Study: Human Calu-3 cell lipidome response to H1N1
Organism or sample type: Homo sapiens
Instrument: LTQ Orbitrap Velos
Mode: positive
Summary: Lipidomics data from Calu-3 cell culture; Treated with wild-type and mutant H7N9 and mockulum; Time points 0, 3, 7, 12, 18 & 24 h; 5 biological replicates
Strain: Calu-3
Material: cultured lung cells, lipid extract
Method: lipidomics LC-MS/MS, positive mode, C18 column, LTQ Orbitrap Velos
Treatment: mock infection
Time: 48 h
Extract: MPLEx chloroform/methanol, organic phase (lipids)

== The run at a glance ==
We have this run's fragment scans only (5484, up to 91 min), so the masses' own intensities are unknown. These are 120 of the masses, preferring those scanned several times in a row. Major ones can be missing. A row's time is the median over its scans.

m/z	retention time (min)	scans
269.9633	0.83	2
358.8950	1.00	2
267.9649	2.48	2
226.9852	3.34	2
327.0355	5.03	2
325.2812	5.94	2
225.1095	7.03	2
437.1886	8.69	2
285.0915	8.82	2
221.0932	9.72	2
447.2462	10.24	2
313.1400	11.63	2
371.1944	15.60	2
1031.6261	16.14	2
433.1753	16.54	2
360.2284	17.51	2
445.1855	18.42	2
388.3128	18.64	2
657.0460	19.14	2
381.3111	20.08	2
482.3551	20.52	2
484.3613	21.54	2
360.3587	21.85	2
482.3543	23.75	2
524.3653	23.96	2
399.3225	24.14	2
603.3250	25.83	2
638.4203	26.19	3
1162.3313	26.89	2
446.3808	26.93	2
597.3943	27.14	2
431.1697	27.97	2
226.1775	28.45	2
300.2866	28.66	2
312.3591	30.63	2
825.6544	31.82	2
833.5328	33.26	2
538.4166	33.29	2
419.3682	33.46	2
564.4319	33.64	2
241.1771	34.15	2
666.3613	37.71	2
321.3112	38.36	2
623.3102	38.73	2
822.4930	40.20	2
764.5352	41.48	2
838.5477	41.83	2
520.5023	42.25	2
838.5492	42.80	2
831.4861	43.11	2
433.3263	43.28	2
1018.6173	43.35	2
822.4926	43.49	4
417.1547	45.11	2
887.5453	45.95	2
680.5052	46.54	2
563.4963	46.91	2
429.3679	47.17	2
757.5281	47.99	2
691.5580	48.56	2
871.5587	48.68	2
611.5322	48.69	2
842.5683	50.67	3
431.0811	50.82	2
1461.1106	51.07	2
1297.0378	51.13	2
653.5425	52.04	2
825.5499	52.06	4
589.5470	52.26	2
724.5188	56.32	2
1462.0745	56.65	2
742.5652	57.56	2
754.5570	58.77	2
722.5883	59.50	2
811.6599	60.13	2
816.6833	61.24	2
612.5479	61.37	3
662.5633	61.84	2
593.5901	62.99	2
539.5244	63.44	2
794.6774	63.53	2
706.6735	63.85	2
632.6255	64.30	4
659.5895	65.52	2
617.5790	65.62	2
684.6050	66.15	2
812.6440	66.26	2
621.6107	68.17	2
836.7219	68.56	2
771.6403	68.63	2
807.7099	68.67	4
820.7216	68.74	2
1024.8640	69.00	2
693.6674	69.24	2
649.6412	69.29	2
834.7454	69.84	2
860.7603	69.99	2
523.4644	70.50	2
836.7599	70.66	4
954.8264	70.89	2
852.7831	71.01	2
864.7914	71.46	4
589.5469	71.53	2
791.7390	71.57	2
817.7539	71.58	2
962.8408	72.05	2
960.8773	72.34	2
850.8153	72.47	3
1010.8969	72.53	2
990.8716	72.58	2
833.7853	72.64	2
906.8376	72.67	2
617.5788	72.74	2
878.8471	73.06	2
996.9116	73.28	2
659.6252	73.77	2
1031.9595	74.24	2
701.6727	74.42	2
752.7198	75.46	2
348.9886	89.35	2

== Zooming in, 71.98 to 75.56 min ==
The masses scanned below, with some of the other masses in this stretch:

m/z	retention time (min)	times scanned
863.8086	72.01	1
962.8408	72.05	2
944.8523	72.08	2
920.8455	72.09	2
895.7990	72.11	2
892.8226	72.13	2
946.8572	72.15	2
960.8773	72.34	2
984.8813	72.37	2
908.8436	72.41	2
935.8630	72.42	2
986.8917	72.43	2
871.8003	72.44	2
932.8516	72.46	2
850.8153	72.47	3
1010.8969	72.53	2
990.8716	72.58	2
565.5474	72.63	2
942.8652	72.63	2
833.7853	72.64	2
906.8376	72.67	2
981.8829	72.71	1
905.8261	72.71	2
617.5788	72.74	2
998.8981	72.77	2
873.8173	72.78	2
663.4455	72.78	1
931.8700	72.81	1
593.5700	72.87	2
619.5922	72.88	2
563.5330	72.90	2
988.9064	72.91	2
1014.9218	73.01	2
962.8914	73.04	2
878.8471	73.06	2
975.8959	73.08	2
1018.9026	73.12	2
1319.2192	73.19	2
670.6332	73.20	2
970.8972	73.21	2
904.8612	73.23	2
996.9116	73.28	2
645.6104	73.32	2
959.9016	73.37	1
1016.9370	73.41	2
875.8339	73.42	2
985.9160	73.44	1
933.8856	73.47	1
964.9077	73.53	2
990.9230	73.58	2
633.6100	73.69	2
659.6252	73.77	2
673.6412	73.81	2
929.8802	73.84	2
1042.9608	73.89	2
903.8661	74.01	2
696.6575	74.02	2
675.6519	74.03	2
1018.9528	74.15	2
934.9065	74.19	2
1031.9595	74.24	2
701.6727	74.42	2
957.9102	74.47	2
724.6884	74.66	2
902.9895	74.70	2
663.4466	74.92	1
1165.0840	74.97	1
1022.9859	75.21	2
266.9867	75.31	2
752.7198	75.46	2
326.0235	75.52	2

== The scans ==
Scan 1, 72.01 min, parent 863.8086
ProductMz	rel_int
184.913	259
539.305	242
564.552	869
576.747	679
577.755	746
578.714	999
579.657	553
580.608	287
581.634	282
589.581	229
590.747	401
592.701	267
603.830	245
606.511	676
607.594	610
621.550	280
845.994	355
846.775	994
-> Ion formula probably C55H107O6+. A better scan would help confirm this.

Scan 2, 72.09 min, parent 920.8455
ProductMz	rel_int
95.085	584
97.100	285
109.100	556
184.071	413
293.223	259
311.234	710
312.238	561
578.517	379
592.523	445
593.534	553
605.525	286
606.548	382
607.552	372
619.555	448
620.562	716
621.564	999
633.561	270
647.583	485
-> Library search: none. Formula: undetermined. Low-mass fragments fit 95.085 C7H11+.

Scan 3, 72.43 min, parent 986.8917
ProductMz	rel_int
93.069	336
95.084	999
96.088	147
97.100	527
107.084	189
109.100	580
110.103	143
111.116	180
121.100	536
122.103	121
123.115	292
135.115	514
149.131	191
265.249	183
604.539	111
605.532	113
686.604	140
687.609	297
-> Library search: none. Formula: undetermined.

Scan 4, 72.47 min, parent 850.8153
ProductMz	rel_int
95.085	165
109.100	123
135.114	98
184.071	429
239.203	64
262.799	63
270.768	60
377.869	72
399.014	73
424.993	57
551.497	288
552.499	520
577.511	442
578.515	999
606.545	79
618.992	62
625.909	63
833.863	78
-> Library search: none. Formula: undetermined. Low-mass fragments fit 109.100 C8H13+, 95.085 C7H11+.

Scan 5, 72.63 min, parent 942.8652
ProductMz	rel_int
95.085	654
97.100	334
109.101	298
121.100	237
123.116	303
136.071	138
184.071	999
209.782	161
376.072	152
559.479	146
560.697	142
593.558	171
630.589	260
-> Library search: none. Formula: undetermined. Low-mass fragments fit 123.116 C9H15+, 109.101 C8H13+.

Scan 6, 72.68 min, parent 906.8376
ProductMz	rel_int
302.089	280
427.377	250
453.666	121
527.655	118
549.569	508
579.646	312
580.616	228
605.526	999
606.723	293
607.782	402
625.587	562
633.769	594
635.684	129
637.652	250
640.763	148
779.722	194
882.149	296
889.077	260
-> Ion formula probably C57H110NO6+. What was isolated is the M+2 isotope of that ion.

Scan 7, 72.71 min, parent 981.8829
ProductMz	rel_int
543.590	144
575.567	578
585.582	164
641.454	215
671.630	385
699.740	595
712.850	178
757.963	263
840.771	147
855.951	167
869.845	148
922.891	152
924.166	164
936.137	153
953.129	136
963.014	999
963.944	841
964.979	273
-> Ion formula probably C59H117N2O8+. Another ion of the same compound would help confirm this.

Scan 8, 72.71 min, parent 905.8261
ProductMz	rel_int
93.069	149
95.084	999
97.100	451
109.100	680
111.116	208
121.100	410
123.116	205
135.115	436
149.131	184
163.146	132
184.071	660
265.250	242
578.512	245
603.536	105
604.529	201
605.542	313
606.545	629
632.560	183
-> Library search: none. Formula: undetermined. Low-mass fragments fit 123.116 C9H15+.

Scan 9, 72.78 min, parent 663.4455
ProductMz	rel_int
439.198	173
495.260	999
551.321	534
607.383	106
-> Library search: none. Tentative formulas, best first: C38H63O9+ 0.54. If right, neutral C38H62O9, [M+H]+. Assuming C38H63O9+: assigned ions: 607.383 C34H55O9+, 551.321 C30H47O9+, 495.260 C26H39O9+, 439.198 C22H31O9+. Mass differences fit C4H8 to 607.383.

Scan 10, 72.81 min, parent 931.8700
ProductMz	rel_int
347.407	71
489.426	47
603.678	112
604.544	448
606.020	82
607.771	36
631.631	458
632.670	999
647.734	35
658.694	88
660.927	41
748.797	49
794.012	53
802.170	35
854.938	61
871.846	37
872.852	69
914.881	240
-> Ion formula probably C60H115O6+. Another ion of the same compound would help confirm this.

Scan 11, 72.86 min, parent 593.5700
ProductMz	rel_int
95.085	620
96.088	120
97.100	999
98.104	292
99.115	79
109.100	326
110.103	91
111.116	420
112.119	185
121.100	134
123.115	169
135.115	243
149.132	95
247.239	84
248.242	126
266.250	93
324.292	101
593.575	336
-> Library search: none. Formula: undetermined. Low-mass fragments fit 149.132 C11H17+, 121.100 C9H13+.

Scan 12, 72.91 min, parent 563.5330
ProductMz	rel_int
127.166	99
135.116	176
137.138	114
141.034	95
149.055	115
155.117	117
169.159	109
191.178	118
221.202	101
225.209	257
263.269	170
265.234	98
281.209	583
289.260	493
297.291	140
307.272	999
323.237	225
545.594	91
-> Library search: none. Formula: undetermined. Low-mass fragments fit 135.116 C10H15+.

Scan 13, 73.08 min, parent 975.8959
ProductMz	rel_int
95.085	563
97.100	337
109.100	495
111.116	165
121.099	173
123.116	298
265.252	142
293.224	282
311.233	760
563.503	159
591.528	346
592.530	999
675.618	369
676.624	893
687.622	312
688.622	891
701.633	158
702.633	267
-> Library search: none. Formula: undetermined. Low-mass fragments fit 111.116 C8H15+, 95.085 C7H11+.

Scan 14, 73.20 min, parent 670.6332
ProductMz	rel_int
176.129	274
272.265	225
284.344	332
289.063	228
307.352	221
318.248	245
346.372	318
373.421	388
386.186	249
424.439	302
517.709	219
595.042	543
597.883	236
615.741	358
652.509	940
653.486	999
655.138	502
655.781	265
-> Ion formula probably C41H84NO5+.

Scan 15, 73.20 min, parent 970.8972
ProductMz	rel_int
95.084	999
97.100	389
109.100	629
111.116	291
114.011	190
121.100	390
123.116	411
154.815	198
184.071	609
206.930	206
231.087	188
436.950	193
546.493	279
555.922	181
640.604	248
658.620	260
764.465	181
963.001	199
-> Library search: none. Formula: undetermined. Low-mass fragments fit 123.116 C9H15+, 97.100 C7H13+.

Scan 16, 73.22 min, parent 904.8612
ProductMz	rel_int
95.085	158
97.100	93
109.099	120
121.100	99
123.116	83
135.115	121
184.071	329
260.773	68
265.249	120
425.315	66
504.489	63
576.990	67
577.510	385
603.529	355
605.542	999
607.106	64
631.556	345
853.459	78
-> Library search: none. Formula: undetermined. Low-mass fragments fit 123.116 C9H15+, 95.085 C7H11+.

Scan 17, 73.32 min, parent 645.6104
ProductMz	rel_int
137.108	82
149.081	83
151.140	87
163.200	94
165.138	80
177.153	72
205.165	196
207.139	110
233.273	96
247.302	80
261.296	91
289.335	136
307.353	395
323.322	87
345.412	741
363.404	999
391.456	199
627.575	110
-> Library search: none. Formula: undetermined. Low-mass fragments fit 165.138 C10H17N2+, 137.108 C8H13N2+.

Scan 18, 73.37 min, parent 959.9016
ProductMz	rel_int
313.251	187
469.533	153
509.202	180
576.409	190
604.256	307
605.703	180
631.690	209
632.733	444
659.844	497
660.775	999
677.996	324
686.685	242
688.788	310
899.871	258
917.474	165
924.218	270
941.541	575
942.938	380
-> Ion formula probably C62H119O6+. Another ion of the same compound would help confirm this.

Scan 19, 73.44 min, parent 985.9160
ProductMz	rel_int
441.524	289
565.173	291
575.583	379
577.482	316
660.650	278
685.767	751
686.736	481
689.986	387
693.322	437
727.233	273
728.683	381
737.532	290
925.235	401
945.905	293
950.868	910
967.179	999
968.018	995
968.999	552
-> Ion formula probably C64H121O6+. Another ion of the same compound would help confirm this.

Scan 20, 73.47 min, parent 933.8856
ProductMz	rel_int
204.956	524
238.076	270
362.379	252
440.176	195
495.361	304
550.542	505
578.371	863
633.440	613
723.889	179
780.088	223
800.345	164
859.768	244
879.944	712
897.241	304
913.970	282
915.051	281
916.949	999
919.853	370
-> Ion formula probably C60H117O6+. A better scan would help confirm this.

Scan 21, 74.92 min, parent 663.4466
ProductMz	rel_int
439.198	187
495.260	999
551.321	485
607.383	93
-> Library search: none. Tentative formulas, best first: C38H63O9+ 0.73. If right, neutral C38H62O9, [M+H]+. Assuming C38H63O9+: fragment formulas: 607.383 C34H55O9+, 551.321 C30H47O9+, 495.260 C26H39O9+, 439.198 C22H31O9+.

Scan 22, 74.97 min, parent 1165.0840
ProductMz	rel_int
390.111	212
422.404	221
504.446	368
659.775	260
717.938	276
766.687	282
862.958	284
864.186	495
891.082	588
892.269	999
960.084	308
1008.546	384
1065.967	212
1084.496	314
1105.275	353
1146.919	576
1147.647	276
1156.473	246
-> Ion formula probably C76H142NO6+.

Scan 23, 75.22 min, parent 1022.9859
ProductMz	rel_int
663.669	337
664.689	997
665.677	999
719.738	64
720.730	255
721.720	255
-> Ion formula probably C65H130NO6+. What was isolated is the M+2 isotope of that ion.

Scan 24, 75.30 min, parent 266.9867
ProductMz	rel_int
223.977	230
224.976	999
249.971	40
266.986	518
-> Reads as inorganic or metal-containing ion. (p = 0.80)

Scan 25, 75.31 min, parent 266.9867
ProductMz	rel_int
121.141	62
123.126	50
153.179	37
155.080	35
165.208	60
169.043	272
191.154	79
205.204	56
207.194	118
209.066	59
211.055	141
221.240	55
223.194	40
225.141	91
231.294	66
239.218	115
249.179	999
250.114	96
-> Reads as inorganic or metal-containing ion. A better scan would help confirm this. (p = 0.78)

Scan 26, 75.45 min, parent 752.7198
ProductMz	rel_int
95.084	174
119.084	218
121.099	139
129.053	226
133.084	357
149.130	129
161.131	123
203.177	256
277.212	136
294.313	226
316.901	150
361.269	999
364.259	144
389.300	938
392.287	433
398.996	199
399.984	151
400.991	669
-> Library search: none. Formula: undetermined.

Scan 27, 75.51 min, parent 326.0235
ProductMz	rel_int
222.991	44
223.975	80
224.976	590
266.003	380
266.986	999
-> Reads as inorganic or metal-containing ion. (p = 0.80)

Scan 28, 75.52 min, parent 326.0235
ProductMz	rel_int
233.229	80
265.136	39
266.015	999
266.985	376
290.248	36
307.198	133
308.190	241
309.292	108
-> Reads as inorganic or metal-containing ion. A better scan would help confirm this. (p = 0.78)

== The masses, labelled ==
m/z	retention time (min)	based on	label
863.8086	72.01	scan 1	tentatively C55H107O6+
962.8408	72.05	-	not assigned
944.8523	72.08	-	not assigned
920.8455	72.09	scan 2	not assigned
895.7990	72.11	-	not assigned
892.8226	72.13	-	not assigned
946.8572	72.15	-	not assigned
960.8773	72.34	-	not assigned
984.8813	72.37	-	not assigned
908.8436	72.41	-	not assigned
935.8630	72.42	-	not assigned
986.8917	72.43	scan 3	not assigned
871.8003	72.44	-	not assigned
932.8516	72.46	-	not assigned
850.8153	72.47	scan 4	not assigned
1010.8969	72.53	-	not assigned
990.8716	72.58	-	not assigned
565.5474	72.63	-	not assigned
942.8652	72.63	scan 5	not assigned
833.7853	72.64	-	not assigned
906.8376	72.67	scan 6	perhaps an isotope peak of C57H110NO6+
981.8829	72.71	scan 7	tentatively C59H117N2O8+
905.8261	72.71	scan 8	not assigned
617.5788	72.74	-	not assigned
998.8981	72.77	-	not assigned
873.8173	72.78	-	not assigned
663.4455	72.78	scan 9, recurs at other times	not assigned (perhaps background, or a peak's tail)
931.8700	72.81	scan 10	tentatively C60H115O6+
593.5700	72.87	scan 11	not assigned
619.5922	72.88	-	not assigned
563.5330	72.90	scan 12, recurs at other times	not assigned (perhaps background, or a peak's tail)
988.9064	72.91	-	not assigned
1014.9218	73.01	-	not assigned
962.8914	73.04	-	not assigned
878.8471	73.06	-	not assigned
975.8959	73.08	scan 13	not assigned
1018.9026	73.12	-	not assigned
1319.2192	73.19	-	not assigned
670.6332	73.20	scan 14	tentatively C41H84NO5+
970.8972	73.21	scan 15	not assigned
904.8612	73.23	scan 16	not assigned
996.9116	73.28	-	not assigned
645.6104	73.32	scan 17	not assigned
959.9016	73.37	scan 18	tentatively C62H119O6+
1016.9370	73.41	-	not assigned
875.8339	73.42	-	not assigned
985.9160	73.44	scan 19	tentatively C64H121O6+
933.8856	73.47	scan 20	tentatively C60H117O6+
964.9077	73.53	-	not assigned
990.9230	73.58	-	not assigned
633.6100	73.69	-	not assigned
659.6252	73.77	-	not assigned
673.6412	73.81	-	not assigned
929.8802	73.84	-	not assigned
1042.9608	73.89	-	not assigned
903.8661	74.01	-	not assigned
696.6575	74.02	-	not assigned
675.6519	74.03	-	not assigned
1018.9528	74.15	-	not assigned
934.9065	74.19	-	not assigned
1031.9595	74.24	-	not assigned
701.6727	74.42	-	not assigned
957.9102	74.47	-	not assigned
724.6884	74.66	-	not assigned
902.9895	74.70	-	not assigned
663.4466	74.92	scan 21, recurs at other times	not assigned (perhaps background, or a peak's tail)
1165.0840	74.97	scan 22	tentatively C76H142NO6+
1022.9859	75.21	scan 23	perhaps an isotope peak of C65H130NO6+
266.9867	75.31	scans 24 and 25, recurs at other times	probably an inorganic or metal-containing ion (perhaps background, or a peak's tail)
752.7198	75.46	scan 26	not assigned
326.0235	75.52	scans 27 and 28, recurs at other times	probably an inorganic or metal-containing ion (perhaps background, or a peak's tail)